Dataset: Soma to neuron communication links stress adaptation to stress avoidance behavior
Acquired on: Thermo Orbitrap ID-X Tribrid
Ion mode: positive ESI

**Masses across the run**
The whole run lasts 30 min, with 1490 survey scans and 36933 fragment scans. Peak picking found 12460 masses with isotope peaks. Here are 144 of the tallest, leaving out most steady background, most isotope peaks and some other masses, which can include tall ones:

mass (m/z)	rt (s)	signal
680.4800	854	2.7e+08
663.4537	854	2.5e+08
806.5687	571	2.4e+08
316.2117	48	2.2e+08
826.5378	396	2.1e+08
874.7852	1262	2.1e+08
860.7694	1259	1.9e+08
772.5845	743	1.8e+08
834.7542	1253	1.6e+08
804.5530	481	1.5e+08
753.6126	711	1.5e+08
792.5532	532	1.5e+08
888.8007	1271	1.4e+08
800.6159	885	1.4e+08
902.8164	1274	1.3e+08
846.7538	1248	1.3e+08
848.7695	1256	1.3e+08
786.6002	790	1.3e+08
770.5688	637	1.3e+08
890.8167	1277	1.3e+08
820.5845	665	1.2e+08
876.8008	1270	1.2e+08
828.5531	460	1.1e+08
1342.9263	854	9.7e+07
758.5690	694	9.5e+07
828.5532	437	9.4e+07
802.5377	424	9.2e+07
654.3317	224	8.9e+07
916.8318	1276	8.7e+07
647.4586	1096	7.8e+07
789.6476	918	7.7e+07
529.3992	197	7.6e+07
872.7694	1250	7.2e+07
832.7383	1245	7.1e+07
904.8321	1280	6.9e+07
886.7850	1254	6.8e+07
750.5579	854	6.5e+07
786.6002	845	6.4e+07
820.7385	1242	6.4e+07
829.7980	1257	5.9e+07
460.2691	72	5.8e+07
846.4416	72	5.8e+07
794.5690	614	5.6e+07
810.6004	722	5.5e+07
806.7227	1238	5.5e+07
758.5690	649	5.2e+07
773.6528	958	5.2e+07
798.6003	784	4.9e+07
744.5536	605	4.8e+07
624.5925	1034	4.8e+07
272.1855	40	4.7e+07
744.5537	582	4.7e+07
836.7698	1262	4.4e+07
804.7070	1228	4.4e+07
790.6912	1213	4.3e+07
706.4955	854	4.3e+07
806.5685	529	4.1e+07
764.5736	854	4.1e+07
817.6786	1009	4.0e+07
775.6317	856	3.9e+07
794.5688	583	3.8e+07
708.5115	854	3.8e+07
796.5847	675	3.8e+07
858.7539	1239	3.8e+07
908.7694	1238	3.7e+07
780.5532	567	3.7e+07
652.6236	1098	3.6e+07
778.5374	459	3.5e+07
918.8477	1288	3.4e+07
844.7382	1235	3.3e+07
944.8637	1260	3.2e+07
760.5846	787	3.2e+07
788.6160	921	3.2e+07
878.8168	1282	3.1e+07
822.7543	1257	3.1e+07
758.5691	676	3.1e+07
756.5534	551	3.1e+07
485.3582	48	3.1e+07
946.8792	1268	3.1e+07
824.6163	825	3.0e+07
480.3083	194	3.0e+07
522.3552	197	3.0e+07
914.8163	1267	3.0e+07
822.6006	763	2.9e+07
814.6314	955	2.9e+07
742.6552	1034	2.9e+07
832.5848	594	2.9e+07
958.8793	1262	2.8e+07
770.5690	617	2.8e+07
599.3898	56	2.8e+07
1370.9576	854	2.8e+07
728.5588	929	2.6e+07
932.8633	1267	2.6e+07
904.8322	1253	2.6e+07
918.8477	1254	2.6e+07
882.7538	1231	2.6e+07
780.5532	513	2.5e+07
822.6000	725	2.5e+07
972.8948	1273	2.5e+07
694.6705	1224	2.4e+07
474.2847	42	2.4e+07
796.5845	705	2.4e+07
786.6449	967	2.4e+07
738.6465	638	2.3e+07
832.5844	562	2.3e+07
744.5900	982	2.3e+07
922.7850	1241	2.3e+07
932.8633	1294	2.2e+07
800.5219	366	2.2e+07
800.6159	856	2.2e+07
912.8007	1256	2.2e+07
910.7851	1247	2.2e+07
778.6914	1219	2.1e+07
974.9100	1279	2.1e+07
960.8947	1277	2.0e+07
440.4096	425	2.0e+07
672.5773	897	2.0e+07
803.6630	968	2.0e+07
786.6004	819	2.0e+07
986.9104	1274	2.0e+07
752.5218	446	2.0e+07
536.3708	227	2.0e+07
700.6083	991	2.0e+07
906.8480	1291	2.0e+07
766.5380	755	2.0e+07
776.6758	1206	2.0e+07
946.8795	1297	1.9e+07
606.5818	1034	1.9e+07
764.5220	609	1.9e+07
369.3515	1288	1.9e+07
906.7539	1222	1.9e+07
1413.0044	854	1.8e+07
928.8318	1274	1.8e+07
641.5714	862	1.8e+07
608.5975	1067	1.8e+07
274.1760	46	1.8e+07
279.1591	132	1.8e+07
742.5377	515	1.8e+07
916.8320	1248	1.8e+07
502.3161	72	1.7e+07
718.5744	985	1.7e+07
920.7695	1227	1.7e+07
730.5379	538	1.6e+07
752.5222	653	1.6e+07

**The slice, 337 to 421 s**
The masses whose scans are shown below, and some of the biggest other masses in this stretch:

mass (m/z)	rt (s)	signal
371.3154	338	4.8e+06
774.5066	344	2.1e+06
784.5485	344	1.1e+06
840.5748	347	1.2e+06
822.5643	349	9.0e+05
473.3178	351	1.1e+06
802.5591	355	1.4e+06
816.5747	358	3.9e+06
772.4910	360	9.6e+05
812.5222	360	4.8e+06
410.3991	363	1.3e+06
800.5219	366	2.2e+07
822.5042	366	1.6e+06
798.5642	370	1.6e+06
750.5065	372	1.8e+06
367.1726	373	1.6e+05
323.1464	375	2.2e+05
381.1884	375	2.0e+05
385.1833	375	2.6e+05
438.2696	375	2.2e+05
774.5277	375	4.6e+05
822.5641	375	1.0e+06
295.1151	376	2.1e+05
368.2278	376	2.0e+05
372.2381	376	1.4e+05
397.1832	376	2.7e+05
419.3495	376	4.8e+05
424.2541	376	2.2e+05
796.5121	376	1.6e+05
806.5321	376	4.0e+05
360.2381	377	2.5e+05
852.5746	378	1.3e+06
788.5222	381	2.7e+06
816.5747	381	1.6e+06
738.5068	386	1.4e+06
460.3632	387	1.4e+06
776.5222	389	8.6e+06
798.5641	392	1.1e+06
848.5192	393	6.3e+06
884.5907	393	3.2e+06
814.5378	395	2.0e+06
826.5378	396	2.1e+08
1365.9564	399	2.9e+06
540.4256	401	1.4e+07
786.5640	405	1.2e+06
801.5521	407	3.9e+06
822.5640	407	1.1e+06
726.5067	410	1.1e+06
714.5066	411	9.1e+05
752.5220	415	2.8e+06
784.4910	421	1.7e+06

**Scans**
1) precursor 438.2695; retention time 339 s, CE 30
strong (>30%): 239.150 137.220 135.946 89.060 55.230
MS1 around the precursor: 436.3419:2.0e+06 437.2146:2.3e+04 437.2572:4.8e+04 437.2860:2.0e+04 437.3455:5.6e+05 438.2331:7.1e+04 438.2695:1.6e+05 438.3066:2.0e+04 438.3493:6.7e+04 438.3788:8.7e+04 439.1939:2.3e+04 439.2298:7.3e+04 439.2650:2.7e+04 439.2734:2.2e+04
Best ion formula, uncertain: C20H40NO9+. Another ion of the same compound would help confirm this. The spectrum may be mixed.

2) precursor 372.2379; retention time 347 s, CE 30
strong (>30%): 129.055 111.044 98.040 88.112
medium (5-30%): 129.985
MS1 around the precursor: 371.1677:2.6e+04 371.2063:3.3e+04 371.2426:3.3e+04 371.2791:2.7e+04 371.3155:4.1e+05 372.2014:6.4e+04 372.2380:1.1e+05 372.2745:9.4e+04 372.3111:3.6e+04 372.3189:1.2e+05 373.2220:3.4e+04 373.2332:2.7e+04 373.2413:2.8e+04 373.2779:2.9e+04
Best ion formula, uncertain: C19H34NO6+. A better scan would help confirm this. Estimated probability 0.70. The spectrum may be mixed.
Annotated peaks: 88.112 C5H14N+ | 111.044 C6H7O2+ | 129.055 C6H9O3+

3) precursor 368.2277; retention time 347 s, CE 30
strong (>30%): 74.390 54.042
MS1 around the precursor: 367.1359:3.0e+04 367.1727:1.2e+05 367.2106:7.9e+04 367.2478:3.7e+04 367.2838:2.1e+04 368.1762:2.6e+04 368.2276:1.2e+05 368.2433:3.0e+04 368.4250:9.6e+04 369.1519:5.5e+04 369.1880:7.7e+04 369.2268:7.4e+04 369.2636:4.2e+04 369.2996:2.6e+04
Best ion formula, uncertain: C16H34NO8+. Another ion of the same compound would help confirm this. The spectrum may be mixed.

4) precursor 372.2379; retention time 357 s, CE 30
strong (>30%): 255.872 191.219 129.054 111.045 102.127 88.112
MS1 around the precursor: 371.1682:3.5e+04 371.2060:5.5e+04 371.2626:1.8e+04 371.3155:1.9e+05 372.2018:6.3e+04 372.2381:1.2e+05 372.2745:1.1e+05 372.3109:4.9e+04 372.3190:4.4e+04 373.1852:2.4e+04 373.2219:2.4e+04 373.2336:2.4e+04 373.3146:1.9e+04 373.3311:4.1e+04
Best ion formula, uncertain: C19H34NO6+. A better scan would help confirm this. Estimated probability 0.70. The spectrum may be mixed.
Annotated peaks: 88.112 C5H14N+ | 102.127 C6H16N+ | 111.045 C6H7O2+ | 129.054 C6H9O3+

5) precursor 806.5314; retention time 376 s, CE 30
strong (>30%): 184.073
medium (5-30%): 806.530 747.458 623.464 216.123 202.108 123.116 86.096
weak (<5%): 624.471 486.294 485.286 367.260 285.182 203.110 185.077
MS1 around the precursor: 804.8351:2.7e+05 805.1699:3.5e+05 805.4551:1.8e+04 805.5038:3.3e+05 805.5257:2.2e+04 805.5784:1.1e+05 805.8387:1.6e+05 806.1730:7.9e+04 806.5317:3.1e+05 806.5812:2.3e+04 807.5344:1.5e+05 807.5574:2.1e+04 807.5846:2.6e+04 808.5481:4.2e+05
Best ion formula, uncertain: C43H78NNaO9P+. Estimated probability 0.87. Likely class: Glycerophospholipids. Another ion of the same compound would help confirm this.
Annotated peaks: 86.096 C5H12N+ | 123.116 C9H15+ | 202.108 C9H16NO4+ | 216.123 C10H18NO4+ | 747.458 C40H69NaO9P+ | 806.530 precursor

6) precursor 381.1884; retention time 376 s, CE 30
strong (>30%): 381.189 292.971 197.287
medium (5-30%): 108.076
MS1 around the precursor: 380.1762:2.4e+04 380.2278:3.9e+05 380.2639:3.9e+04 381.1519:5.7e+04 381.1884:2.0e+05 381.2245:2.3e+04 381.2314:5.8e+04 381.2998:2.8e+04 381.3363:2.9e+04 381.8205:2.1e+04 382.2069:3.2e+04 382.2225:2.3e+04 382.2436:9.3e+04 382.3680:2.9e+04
Best ion formula, uncertain: C18H30NaO7+. Another ion of the same compound would help confirm this. The spectrum may be mixed.

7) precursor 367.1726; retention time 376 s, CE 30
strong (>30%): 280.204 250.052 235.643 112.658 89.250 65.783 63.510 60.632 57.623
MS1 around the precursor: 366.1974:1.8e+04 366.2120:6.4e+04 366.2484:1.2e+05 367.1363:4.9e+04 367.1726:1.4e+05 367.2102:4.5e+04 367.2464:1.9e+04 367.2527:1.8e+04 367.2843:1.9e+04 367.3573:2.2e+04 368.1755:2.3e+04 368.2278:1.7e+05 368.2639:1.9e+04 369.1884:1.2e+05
Best ion formula, uncertain: C17H28NaO7+. Another ion of the same compound would help confirm this. Much of the strong signal is not assigned to this ion. The spectrum may be mixed.

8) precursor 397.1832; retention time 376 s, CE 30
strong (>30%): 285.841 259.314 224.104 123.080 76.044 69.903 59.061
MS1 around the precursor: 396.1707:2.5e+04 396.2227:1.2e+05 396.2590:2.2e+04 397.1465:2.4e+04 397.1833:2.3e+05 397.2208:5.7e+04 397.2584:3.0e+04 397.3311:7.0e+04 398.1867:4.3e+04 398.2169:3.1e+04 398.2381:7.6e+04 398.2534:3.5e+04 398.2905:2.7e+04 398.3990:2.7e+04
Best ion formula, uncertain: C18H30NaO8+. A better scan would help confirm this. Much of the strong signal is not assigned to this ion.

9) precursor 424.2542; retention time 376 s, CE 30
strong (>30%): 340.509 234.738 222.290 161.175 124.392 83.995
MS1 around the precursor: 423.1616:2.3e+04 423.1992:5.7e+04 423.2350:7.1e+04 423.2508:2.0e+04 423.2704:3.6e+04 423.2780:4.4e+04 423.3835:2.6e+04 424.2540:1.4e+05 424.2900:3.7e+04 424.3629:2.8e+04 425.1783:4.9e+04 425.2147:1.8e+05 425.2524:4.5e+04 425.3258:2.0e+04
Best ion formula, uncertain: C19H38NO9+. Another ion of the same compound would help confirm this. Much of the strong signal is not assigned to this ion.

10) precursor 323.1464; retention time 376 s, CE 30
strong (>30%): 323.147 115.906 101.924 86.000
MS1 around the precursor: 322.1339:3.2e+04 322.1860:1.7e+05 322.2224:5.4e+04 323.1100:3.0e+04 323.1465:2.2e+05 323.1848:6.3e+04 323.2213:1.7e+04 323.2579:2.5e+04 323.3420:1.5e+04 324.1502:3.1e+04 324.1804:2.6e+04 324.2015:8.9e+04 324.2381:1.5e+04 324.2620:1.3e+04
Best ion formula, uncertain: C15H24NaO6+. Another ion of the same compound would help confirm this.

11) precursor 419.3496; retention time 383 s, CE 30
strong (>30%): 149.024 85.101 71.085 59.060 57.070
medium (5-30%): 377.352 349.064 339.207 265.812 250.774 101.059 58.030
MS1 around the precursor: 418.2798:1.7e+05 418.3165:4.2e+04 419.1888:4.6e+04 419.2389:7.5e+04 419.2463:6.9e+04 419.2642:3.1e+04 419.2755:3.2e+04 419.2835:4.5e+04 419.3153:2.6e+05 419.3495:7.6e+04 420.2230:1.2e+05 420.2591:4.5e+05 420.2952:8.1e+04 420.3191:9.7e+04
Tentative formulas, best first: C23H43N6O+, score 0.24. Small ions: 85.101 C6H13+, 71.085 C5H11+, 59.060 C2H7N2+, 57.070 C4H9+. The spectrum may be mixed.

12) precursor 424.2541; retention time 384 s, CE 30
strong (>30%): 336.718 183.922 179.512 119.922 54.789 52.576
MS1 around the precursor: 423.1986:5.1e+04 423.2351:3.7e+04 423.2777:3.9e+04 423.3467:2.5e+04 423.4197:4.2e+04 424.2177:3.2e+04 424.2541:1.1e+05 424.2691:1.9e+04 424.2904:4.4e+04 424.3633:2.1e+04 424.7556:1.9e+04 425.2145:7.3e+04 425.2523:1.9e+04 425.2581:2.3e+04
Best ion formula, uncertain: C19H38NO9+. Another ion of the same compound would help confirm this. Much of the strong signal is not assigned to this ion. The spectrum may be mixed.

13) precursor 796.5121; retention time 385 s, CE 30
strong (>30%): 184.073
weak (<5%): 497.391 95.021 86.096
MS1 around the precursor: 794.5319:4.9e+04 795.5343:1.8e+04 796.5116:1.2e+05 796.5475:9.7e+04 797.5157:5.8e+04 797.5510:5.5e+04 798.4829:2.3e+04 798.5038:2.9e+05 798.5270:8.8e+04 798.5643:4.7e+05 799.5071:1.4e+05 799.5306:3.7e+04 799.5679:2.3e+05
Probably PS 37:5, C43H74NO10P, as [M+H]+. Estimated probability 0.72.
Annotated peaks: 184.073 C5H15NO4P+

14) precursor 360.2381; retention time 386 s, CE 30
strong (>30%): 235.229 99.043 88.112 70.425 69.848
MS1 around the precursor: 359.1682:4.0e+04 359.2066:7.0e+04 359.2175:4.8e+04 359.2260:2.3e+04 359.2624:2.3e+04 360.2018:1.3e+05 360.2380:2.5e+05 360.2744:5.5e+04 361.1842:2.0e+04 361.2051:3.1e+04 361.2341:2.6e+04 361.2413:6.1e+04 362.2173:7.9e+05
Best ion formula, uncertain: C18H34NO6+. A better scan would help confirm this. Estimated probability 0.88.
Annotated peaks: 88.112 C5H14N+ | 99.043 C5H7O2+

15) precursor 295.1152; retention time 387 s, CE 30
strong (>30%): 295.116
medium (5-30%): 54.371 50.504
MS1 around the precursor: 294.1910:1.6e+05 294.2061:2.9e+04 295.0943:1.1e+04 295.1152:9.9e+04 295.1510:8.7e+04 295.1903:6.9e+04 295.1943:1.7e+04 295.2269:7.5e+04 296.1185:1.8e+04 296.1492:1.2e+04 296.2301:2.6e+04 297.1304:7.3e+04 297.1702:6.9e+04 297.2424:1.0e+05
The ion is C13H20NaO6+. Another ion of the same compound would help confirm this. The spectrum may be mixed.

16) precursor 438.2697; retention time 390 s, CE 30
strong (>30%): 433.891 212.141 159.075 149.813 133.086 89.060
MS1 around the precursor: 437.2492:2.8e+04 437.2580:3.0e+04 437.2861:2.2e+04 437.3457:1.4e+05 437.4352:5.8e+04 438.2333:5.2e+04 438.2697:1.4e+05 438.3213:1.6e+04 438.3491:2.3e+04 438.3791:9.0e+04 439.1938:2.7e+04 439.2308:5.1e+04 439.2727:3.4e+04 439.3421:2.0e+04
Best ion formula, uncertain: C20H40NO9+. Another ion of the same compound would help confirm this. Estimated probability 0.60. The spectrum may be mixed.
Annotated peaks: 89.060 C4H9O2+ | 133.086 C6H13O3+

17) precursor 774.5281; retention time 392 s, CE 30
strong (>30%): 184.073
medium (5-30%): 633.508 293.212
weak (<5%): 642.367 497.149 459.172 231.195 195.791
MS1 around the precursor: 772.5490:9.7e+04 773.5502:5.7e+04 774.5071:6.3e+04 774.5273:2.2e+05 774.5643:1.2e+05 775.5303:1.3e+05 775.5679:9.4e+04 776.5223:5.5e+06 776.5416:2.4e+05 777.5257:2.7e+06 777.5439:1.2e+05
Best ion formula, uncertain: C41H77NO10P+. A better scan would help confirm this. Estimated probability 0.70.
Annotated peaks: 184.073 C5H15NO4P+ | 633.508 C39H69O6+

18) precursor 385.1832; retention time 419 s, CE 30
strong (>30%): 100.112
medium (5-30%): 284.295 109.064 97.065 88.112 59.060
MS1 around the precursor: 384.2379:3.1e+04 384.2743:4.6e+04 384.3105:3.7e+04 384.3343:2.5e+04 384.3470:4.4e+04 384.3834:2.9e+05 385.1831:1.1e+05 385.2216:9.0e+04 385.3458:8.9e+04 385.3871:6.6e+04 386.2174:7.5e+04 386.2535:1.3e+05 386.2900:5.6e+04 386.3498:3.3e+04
Tentative formulas, best first: C15H25N6O6+, score 0.44. Small ions: 109.064 C7H9O+, 100.112 C6H14N+, 97.065 C6H9O+, 88.112 C5H14N+, 59.060 C2H7N2+. The spectrum may be mixed.

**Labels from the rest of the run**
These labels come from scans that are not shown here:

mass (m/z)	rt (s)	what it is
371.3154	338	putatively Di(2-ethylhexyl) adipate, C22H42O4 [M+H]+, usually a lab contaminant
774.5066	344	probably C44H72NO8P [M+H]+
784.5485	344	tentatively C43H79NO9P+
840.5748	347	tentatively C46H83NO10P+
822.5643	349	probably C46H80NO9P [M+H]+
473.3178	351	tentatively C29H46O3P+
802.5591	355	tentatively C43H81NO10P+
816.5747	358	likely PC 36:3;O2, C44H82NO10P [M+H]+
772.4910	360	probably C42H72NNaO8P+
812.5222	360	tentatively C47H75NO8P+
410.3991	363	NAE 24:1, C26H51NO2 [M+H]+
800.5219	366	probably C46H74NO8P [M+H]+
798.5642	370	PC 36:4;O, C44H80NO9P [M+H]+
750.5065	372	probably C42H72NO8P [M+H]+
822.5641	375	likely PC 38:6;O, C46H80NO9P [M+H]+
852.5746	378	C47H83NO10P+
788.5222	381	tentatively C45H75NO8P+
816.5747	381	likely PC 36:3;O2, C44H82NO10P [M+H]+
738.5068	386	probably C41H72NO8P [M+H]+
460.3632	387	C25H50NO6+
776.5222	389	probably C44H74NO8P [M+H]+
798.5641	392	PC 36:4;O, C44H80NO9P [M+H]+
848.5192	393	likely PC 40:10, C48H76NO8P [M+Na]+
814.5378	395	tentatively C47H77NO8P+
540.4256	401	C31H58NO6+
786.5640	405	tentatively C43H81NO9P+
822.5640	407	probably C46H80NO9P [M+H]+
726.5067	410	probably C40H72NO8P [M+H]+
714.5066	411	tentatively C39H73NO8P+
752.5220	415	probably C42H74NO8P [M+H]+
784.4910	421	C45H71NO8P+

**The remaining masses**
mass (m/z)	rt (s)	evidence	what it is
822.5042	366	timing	probably [M+Na]+ of the molecule that gives 800.5219 (C46H74NO8P)
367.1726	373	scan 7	tentatively C17H28NaO7+ (the spectrum may be mixed)
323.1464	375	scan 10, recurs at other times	tentatively C15H24NaO6+ (perhaps background, or a peak's tail)
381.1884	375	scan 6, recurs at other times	tentatively C18H30NaO7+ (the spectrum may be mixed) (perhaps background, or a peak's tail)
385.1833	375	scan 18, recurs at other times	unassigned (perhaps background, or a peak's tail)
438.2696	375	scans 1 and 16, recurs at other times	tentatively C20H40NO9+ (the spectrum may be mixed) (perhaps background, or a peak's tail)
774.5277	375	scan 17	tentatively C41H77NO10P+
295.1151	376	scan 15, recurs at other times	probably C13H20NaO6+ (the spectrum may be mixed) (perhaps background, or a peak's tail)
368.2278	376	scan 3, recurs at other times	tentatively C16H34NO8+ (the spectrum may be mixed) (perhaps background, or a peak's tail)
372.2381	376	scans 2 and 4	tentatively C19H34NO6+ (the spectrum may be mixed)
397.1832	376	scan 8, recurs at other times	tentatively C18H30NaO8+ (the spectrum may be mixed) (perhaps background, or a peak's tail)
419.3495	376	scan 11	unassigned
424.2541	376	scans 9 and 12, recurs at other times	tentatively C19H38NO9+ (the spectrum may be mixed) (perhaps background, or a peak's tail)
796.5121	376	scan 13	likely PS 37:5, C43H74NO10P [M+H]+
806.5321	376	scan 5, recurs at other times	tentatively C43H78NNaO9P+ (perhaps background, or a peak's tail)
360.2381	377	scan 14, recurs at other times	tentatively C18H34NO6+ (perhaps background, or a peak's tail)
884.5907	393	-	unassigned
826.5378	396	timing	probably [M+H]+ of the molecule that gives 848.5192 (likely PC 40:10)
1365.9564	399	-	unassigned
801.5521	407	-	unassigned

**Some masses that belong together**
- At 366 s, 2 masses probably come from one molecule, C46H74NO8P: 800.5219 [M+H]+ and 822.5042 [M+Na]+.
- At 393 s, 2 masses probably come from one molecule, likely PC 40:10 (C48H76NO8P): 848.5192 [M+Na]+ and 826.5378 [M+H]+.